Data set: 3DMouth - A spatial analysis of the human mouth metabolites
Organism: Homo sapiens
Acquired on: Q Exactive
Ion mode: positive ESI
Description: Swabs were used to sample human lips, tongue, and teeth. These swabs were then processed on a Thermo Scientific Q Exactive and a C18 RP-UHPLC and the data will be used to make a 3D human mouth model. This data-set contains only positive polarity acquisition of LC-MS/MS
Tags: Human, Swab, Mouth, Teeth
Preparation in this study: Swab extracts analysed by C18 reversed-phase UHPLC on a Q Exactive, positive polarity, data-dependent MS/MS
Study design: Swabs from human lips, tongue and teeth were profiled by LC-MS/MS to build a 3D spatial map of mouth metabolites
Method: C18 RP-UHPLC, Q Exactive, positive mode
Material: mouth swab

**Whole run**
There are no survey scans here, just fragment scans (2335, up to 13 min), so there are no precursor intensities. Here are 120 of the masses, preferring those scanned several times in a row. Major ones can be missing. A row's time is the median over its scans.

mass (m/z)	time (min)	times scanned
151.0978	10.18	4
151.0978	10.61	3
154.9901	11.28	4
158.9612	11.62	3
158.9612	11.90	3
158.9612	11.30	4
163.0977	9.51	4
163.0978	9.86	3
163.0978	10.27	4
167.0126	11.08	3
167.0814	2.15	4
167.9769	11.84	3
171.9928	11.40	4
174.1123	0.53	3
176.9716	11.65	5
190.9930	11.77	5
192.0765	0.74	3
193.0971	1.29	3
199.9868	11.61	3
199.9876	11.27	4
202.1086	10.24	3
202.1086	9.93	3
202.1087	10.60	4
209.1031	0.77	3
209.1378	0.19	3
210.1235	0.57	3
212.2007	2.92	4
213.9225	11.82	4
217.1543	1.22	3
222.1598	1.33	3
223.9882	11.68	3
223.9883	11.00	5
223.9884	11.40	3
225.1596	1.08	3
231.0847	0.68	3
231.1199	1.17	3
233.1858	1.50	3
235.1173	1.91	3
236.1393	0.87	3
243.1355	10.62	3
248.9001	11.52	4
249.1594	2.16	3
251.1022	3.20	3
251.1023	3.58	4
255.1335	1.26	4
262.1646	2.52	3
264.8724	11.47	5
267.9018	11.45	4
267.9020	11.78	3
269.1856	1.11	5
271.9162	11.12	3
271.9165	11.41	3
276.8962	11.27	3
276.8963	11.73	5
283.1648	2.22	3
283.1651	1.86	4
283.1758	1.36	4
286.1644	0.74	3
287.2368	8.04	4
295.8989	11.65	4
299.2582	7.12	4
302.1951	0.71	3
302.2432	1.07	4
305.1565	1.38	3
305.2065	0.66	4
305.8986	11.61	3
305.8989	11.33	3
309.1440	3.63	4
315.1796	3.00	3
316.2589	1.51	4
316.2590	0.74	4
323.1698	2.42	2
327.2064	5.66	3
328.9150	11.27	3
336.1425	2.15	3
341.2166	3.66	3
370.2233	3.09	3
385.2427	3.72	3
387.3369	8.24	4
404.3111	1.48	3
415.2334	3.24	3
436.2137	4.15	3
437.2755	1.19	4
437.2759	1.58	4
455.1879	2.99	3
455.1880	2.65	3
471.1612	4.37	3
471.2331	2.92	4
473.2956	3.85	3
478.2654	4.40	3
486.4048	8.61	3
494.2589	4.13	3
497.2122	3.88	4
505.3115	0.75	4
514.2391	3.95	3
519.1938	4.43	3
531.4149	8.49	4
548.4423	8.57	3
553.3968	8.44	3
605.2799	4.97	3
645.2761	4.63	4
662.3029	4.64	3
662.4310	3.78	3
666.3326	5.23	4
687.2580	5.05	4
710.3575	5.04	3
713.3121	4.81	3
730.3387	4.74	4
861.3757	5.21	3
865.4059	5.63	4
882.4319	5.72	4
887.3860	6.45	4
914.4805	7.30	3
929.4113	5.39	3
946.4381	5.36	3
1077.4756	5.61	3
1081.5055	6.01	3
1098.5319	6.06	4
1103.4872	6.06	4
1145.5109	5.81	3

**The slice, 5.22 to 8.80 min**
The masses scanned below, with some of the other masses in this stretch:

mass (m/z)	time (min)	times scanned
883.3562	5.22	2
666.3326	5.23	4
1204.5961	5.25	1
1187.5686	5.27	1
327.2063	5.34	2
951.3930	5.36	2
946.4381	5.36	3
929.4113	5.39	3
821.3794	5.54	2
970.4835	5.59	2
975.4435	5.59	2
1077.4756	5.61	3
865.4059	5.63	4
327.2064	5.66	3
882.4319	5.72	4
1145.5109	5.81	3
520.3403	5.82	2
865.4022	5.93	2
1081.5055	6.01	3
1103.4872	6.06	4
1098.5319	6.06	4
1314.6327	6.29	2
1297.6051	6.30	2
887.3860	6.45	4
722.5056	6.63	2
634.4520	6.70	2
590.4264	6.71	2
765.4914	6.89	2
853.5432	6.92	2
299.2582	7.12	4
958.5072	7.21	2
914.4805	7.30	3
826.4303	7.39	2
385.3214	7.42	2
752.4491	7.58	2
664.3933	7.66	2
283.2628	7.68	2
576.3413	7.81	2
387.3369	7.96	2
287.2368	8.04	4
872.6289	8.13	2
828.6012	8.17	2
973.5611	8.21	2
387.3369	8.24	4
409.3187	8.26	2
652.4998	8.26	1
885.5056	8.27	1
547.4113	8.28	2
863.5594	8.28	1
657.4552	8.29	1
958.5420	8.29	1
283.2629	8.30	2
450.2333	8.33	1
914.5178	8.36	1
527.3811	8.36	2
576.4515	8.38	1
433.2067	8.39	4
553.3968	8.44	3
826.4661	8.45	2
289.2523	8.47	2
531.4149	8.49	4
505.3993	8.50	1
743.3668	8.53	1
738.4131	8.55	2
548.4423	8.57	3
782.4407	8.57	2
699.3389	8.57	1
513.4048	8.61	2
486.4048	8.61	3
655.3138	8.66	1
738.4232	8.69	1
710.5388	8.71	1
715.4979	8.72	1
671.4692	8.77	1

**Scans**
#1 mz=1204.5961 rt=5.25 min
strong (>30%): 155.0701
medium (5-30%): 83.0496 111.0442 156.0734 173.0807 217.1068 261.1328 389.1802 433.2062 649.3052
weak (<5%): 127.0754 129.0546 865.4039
Likely formula C54H90O28 ([M+NH4]+, ion C54H94NO28+). (p = 0.77).
Peak assignments: m/z 83.0496 C5H7O+; m/z 111.0442 C6H7O2+; m/z 127.0754 C7H11O2+; m/z 129.0546 C6H9O3+; m/z 173.0807 C8H13O4+; m/z 217.1068 C10H17O5+; m/z 261.1328 C12H21O6+; m/z 389.1802 C18H29O9+; m/z 433.2062 C20H33O10+; m/z 865.4039 C40H65O20+

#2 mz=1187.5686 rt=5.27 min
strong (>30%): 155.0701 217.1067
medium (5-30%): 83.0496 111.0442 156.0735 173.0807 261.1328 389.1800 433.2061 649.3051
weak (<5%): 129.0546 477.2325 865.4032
Elutes with scan 1, and the two masses fit one molecule, C54H90O28, as [M+NH4]+ there and [M+H]+ here. So this ion is probably C54H91O28+.
Peak assignments: m/z 83.0496 C5H7O+; m/z 111.0442 C6H7O2+; m/z 129.0546 C6H9O3+; m/z 173.0807 C8H13O4+; m/z 217.1067 C10H17O5+; m/z 261.1328 C12H21O6+; m/z 389.1800 C18H29O9+; m/z 433.2061 C20H33O10+; m/z 477.2325 C22H37O11+; m/z 865.4032 C40H65O20+

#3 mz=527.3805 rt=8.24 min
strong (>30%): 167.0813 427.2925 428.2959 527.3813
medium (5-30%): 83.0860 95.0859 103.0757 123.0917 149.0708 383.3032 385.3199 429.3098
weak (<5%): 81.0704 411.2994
By mass alone: 123.0917 C7H11N2+, 95.0859 C7H11+, 83.0860 C6H11+.

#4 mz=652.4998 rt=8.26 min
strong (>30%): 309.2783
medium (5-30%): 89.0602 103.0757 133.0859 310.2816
[M+NH4]+ of C34H66O10; a weak lead is CCCCCCCCC=CCCCCCCCC(=O)OCCOCCOCCOCCOCCOCCOCCOCCO or something close to it. (p = 0.59).
Peak assignments: m/z 103.0757 C5H11O2+; m/z 309.2783 C20H37O2+

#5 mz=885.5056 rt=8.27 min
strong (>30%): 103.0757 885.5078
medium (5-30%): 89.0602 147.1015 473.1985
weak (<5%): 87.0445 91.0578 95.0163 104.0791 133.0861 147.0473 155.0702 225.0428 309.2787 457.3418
By mass alone: 89.0602 C4H9O2+, 87.0445 C4H7O2+.

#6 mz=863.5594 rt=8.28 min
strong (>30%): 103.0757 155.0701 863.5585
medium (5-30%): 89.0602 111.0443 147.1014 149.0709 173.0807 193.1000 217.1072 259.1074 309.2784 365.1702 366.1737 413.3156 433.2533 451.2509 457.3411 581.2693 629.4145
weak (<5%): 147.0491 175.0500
By mass alone: 89.0602 C4H9O2+.

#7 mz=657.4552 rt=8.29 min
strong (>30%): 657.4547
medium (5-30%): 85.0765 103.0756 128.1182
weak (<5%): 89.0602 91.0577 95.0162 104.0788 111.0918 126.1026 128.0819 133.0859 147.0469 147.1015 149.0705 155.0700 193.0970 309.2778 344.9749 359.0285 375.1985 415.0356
Appears at about the same time as scan 4, and together they fit one molecule, C34H66O10, as [M+NH4]+ there and [M+Na]+ here. [M+Na]+ of C34H66O10; a weak lead is CCCCCCCCC=CCCCCCCCC(=O)OCCOCCOCCOCCOCCOCCOCCOCCO or something close to it. This ion alone may not settle the call. (p = 0.53).
Peak assignments: m/z 103.0756 C5H11O2+; m/z 147.1015 C7H15O3+; m/z 375.1985 C16H32NaO8+; m/z 657.4547 C34H66NaO10+ (precursor)

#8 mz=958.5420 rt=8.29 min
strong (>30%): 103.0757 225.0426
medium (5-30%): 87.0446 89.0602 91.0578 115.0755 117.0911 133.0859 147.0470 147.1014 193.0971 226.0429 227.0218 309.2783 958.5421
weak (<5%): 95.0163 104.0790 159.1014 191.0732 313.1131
By mass alone: 89.0602 C4H9O2+, 87.0446 C4H7O2+. Often a marker: 89.0602 (polyethylene glycol unit); isomers are possible.

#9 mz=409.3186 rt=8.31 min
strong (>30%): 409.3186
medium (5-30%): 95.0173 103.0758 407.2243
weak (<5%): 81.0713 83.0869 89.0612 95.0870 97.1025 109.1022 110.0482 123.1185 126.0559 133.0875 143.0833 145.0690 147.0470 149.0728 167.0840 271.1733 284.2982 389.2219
The ion is C25H42N2NaO+. This ion alone may not settle the call.

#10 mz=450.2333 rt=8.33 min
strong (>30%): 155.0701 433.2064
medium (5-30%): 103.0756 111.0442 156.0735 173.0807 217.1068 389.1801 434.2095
[M+NH4]+ of C20H32O10, probably 1,4,7,14,17,20-hexaoxacyclohexacosane-8,13,21,26-tetrone, O=C1CCCCC(=O)OCCOCCOC(=O)CCCCC(=O)OCCOCCO1. (p = 0.74).
Ranked candidates for C20H32O10 [M+NH4]+: 1,4,7,14,17,20-hexaoxacyclohexacosane-8,13,21,26-tetrone, O=C1CCCCC(=O)OCCOCCOC(=O)CCCCC(=O)OCCOCCO1, p=0.74; other, p=0.26
Peak assignments: m/z 103.0756 C5H11O2+; m/z 111.0442 C6H7O2+; m/z 173.0807 C8H13O4+; m/z 217.1068 C10H17O5+; m/z 389.1801 C18H29O9+; m/z 433.2064 C20H33O10+

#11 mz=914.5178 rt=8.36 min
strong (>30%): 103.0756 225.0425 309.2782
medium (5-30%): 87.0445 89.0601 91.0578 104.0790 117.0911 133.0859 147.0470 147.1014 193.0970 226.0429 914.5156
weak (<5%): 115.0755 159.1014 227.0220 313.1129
By mass alone: 89.0601 C4H9O2+, 87.0445 C4H7O2+. Often a marker: 89.0601 (polyethylene glycol unit); isomers are possible.

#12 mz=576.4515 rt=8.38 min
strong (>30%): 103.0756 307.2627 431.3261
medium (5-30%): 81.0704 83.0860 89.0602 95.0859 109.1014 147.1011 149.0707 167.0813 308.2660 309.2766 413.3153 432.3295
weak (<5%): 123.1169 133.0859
By mass alone: 109.1014 C8H13+, 95.0859 C7H11+, 89.0602 C4H9O2+, 83.0860 C6H11+, 81.0704 C6H9+.

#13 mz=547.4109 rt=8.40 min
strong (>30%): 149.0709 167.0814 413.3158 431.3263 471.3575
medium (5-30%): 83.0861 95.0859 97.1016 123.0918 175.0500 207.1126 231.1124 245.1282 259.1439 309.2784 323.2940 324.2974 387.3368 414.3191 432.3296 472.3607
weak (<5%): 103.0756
Best ion formula, uncertain: C32H55N2O5+. (p = 0.85).
Peak assignments: m/z 83.0861 C6H11+; m/z 95.0859 C7H11+; m/z 97.1016 C7H13+; m/z 103.0756 C5H11O2+; m/z 123.0918 C7H11N2+; m/z 149.0709 C8H9N2O+; m/z 167.0814 C8H11N2O2+; m/z 175.0500 C9H7N2O2+; m/z 207.1126 C11H15N2O2+; m/z 231.1124 C13H15N2O2+; m/z 245.1282 C14H17N2O2+; m/z 259.1439 C15H19N2O2+; m/z 309.2784 C20H37O2+; m/z 323.2940 C21H39O2+; m/z 387.3368 C25H43N2O+; m/z 413.3158 C26H41N2O2+; m/z 431.3263 C26H43N2O3+; m/z 471.3575 C29H47N2O3+

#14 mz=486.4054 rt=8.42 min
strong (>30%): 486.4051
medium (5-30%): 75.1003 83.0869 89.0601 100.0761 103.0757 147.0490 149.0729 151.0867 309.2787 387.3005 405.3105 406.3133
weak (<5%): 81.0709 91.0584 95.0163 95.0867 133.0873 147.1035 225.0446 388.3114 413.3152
By mass alone: 100.0761 C5H10NO+, 95.0867 C7H11+, 89.0601 C4H9O2+, 81.0709 C6H9+. Often a marker: 89.0601 (polyethylene glycol unit); isomers are possible.

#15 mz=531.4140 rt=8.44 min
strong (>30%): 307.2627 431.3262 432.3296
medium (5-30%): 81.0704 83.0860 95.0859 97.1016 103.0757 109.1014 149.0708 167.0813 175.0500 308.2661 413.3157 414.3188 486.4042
Likely formula C32H54N2O4 ([M+H]+, ion C32H55N2O4+). (p = 0.86).
Peak assignments: m/z 81.0704 C6H9+; m/z 83.0860 C6H11+; m/z 95.0859 C7H11+; m/z 97.1016 C7H13+; m/z 103.0757 C5H11O2+; m/z 109.1014 C8H13+; m/z 149.0708 C8H9N2O+; m/z 167.0813 C8H11N2O2+; m/z 175.0500 C9H7N2O2+; m/z 307.2627 C20H35O2+; m/z 413.3157 C26H41N2O2+; m/z 431.3262 C26H43N2O3+

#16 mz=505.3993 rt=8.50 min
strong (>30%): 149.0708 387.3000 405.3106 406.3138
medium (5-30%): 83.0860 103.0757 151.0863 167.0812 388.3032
Ranked ion formulas (unconfirmed): C30H53N2O4+ 0.65. Under C30H53N2O4+: fragment formulas: 405.3106 C24H41N2O3+, 387.3000 C24H39N2O2+, 167.0812 C8H11N2O2+, 151.0863 C8H11N2O+, 149.0708 C8H9N2O+, 103.0757 C5H11O2+, 83.0860 C6H11+.

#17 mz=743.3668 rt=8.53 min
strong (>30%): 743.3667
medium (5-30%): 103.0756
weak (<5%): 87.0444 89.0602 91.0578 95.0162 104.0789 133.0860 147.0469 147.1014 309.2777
Ranked ion formulas (unconfirmed): C37H59O13S+ 0.32. By mass alone: 89.0602 C4H9O2+. Often a marker: 89.0602 (polyethylene glycol unit); isomers are possible.

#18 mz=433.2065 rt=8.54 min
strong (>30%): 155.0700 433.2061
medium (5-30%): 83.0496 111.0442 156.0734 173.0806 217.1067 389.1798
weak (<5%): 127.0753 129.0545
[M+H]+ of C20H32O10; best candidate, uncertain: 1,4,7,14,17,20-hexaoxacyclohexacosane-8,13,21,26-tetrone, O=C1CCCCC(=O)OCCOCCOC(=O)CCCCC(=O)OCCOCCO1. (p = 0.67).
Ranked candidates for C20H32O10 [M+H]+: 1,4,7,14,17,20-hexaoxacyclohexacosane-8,13,21,26-tetrone, O=C1CCCCC(=O)OCCOCCOC(=O)CCCCC(=O)OCCOCCO1, p=0.67; other, p=0.33
Peak assignments: m/z 83.0496 C5H7O+; m/z 111.0442 C6H7O2+; m/z 127.0753 C7H11O2+; m/z 129.0545 C6H9O3+; m/z 173.0806 C8H13O4+; m/z 217.1067 C10H17O5+; m/z 389.1798 C18H29O9+; m/z 433.2061 C20H33O10+ (precursor)

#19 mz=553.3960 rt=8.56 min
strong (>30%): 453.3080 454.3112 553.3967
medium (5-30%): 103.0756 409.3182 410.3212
Appears at about the same time as scan 15, and the two masses fit one molecule, C32H54N2O4, as [M+H]+ there and [M+Na]+ here. The ion is then C32H54N2NaO4+.
Peak assignments: m/z 103.0756 C5H11O2+; m/z 409.3182 C25H42N2NaO+; m/z 453.3080 C26H42N2NaO3+; m/z 553.3967 C32H54N2NaO4+ (precursor)

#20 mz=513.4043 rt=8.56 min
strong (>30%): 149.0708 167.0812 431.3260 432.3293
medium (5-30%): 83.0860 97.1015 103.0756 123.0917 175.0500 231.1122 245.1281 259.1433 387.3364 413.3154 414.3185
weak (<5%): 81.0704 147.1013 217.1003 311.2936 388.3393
Best ion formula, uncertain: C32H53N2O3+. (p = 0.60).
Peak assignments: m/z 81.0704 C6H9+; m/z 83.0860 C6H11+; m/z 97.1015 C7H13+; m/z 103.0756 C5H11O2+; m/z 123.0917 C7H11N2+; m/z 147.1013 C7H15O3+; m/z 149.0708 C8H9N2O+; m/z 167.0812 C8H11N2O2+; m/z 175.0500 C9H7N2O2+; m/z 231.1122 C13H15N2O2+; m/z 245.1281 C14H17N2O2+; m/z 259.1433 C15H19N2O2+; m/z 311.2936 C20H39O2+; m/z 387.3364 C25H43N2O+; m/z 413.3154 C26H41N2O2+; m/z 431.3260 C26H43N2O3+

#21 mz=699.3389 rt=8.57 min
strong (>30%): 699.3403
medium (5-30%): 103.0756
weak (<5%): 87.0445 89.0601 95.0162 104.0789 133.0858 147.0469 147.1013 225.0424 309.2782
Ranked ion formulas (unconfirmed): C35H55O12S+ 0.25; C33H56NaO12S+ 0.19. By mass alone: 89.0601 C4H9O2+, 87.0445 C4H7O2+.

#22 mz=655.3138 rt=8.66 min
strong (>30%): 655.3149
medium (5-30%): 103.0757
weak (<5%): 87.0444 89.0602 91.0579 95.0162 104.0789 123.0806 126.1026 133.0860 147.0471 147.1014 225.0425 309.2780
Ranked ion formulas (unconfirmed): C33H51O11S+ 0.15. By mass alone: 126.1026 C6H12N3+, 89.0602 C4H9O2+, 87.0444 C4H7O2+. Often a marker: 89.0602 (polyethylene glycol unit); isomers are possible.

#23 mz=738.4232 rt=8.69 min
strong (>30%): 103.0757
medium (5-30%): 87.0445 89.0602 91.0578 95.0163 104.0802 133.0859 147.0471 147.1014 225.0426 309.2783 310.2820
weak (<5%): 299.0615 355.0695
By mass alone: 89.0602 C4H9O2+, 87.0445 C4H7O2+.

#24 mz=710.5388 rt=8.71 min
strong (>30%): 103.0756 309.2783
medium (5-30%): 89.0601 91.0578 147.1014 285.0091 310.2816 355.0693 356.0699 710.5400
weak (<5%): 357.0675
Best ion formula, uncertain: C37H76NO11+. (p = 0.74).
Ranked candidates for C37H72O11 [M+NH4]+: CCCCCCCCC=CCCCCCCCC(=O)OCCOCCOCCOCCOCCOCCOCCOCCOCCOC (in silico), p=0.13; other, p=0.87
Peak assignments: m/z 103.0756 C5H11O2+; m/z 147.1014 C7H15O3+; m/z 309.2783 C20H37O2+; m/z 710.5400 C37H76NO11+ (precursor)

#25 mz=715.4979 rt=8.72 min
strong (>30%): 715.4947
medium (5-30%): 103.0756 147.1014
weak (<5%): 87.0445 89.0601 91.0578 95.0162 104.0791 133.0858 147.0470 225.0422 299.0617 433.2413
Best ion formula, uncertain: C37H72NaO11+. (p = 0.59).
Ranked candidates for C37H72O11 [M+Na]+: CCCCCCCCC=CCCCCCCCC(=O)OCCOCCOCCOCCOCCOCCOCCOCCOCCOC (in silico), p=0.15; other, p=0.85
Peak assignments: m/z 87.0445 C4H7O2+; m/z 103.0756 C5H11O2+; m/z 147.1014 C7H15O3+; m/z 299.0617 C9H15O11+; m/z 433.2413 C19H38NaO9+; m/z 715.4947 C37H72NaO11+ (precursor)

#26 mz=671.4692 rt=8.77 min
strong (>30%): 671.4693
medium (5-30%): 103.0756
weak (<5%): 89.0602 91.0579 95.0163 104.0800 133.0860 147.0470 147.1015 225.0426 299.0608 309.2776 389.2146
Best ion formula, uncertain: C35H68NaO10+. (p = 0.59).
Ranked candidates for C35H68O10 [M+Na]+: CCCCCCCCC=CCCCCCCCC(=O)OCCOCCOCCOCCOCCOCCOCCOCCOC (in silico), p=0.15; other, p=0.85
Peak assignments: m/z 103.0756 C5H11O2+; m/z 147.1015 C7H15O3+; m/z 309.2776 C18H38NaO2+; m/z 389.2146 C17H34NaO8+; m/z 671.4693 C35H68NaO10+ (precursor)

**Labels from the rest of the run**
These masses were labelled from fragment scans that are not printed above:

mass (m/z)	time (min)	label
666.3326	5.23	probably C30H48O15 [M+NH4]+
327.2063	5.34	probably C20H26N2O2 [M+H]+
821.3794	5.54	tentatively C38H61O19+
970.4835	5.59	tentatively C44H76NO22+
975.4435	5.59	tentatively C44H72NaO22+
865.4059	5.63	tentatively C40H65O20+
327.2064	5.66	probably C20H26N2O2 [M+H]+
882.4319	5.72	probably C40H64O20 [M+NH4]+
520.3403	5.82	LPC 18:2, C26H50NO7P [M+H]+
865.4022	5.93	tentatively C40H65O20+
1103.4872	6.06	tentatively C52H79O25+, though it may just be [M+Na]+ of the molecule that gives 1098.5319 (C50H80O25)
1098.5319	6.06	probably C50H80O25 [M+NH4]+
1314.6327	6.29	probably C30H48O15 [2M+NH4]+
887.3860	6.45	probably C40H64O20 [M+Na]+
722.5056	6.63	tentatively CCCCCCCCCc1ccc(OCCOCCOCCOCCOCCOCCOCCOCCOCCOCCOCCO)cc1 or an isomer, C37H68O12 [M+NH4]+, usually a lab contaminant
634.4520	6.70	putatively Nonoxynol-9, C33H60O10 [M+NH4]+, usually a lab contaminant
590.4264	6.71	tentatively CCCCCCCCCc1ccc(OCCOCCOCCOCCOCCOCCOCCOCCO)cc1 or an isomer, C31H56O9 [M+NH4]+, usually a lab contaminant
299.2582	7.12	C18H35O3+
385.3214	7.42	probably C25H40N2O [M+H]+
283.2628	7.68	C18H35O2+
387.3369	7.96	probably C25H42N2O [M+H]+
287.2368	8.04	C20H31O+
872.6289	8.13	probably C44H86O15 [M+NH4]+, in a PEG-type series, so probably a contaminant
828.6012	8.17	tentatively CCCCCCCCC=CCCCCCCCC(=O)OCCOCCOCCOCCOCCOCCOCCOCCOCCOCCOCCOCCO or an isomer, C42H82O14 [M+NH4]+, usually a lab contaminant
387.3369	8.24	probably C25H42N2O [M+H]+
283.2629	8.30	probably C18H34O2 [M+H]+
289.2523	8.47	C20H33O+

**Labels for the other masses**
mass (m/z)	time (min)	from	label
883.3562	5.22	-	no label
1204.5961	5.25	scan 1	probably C54H90O28 [M+NH4]+
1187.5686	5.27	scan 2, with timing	probably [M+H]+ of the molecule that gives 1204.5961 (C54H90O28)
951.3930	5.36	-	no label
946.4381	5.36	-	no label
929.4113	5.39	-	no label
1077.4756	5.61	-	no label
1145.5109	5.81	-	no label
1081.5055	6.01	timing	probably [M+H]+ of the molecule that gives 1098.5319 (C50H80O25)
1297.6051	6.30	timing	probably [2M+H]+ of the molecule that gives 1314.6327 (C30H48O15)
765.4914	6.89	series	probably a PEG-type polymer or detergent, in a series 44.026 Da apart in neutral mass
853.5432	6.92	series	probably a PEG-type polymer or detergent, in a series 44.026 Da apart in neutral mass
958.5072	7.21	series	probably a PEG-type polymer or detergent, in a series 44.026 Da apart in neutral mass
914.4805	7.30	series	probably a PEG-type polymer or detergent, in a series 44.026 Da apart in neutral mass
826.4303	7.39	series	probably a PEG-type polymer or detergent, in a series 44.026 Da apart in neutral mass
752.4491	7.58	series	probably a PEG-type polymer or detergent, in a series 44.026 Da apart in neutral mass
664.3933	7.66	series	probably a PEG-type polymer or detergent, in a series 44.026 Da apart in neutral mass
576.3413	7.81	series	probably a PEG-type polymer or detergent, in a series 44.026 Da apart in neutral mass
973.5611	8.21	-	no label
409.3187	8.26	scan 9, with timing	probably [M+Na]+ of the molecule that gives 387.3369 (C25H42N2O)
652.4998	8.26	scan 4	tentatively CCCCCCCCC=CCCCCCCCC(=O)OCCOCCOCCOCCOCCOCCOCCOCCO or an isomer, C34H66O10 [M+NH4]+, usually a lab contaminant
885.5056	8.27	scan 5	no label
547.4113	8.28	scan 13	tentatively C32H55N2O5+
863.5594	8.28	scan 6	no label
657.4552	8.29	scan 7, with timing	probably [M+Na]+ of the molecule that gives 652.4998 (C34H66O10), usually a lab contaminant
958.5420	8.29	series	probably a PEG-type polymer or detergent, in a series 44.026 Da apart in neutral mass
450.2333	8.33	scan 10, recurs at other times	likely 1,4,7,14,17,20-hexaoxacyclohexacosane-8,13,21,26-tetrone, C20H32O10 [M+NH4]+, usually a lab contaminant (perhaps background, or a peak's tail)
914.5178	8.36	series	probably a PEG-type polymer or detergent, in a series 44.026 Da apart in neutral mass
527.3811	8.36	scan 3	no label
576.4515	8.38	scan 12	no label
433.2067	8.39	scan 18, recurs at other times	tentatively 1,4,7,14,17,20-hexaoxacyclohexacosane-8,13,21,26-tetrone, C20H32O10 [M+H]+, usually a lab contaminant (perhaps background, or a peak's tail)
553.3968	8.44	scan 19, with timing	probably [M+Na]+ of the molecule that gives 531.4149 (C32H54N2O4)
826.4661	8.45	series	probably a PEG-type polymer or detergent, in a series 44.026 Da apart in neutral mass
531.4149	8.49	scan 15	probably C32H54N2O4 [M+H]+
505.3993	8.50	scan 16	no label
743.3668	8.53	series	probably a PEG-type polymer or detergent, in a series 44.026 Da apart in neutral mass
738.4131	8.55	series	probably a PEG-type polymer or detergent, in a series 44.026 Da apart in neutral mass
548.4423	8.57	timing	probably [M+NH4]+ of the molecule that gives 531.4149 (C32H54N2O4)
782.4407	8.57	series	probably a PEG-type polymer or detergent, in a series 44.026 Da apart in neutral mass
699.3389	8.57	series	probably a PEG-type polymer or detergent, in a series 44.026 Da apart in neutral mass
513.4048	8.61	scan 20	tentatively C32H53N2O3+
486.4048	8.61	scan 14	no label
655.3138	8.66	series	probably a PEG-type polymer or detergent, in a series 44.026 Da apart in neutral mass
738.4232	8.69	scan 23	no label
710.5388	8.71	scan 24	tentatively C37H76NO11+
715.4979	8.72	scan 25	tentatively C37H72NaO11+
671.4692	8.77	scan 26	tentatively C35H68NaO10+

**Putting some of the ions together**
- At 5.25 min, 2 masses probably come from one molecule, C54H90O28: 1204.5961 [M+NH4]+ and 1187.5686 [M+H]+.
- At 6.06 min, 2 masses probably come from one molecule, C50H80O25: 1098.5319 [M+NH4]+ and 1081.5055 [M+H]+.
- At 6.29 min, 2 masses probably come from one molecule, C30H48O15: 1314.6327 [2M+NH4]+ and 1297.6051 [2M+H]+.
- At 8.24 min, 2 masses probably come from one molecule, C25H42N2O: 387.3369 [M+H]+ and 409.3187 [M+Na]+.
- At 8.26 min, 2 masses probably come from one molecule, tentatively CCCCCCCCC=CCCCCCCCC(=O)OCCOCCOCCOCCOCCOCCOCCOCCO or an isomer (C34H66O10), usually a lab contaminant: 652.4998 [M+NH4]+ and 657.4552 [M+Na]+.
- At 8.49 min, 3 masses probably come from one molecule, C32H54N2O4: 531.4149 [M+H]+, 553.3968 [M+Na]+ and 548.4423 [M+NH4]+.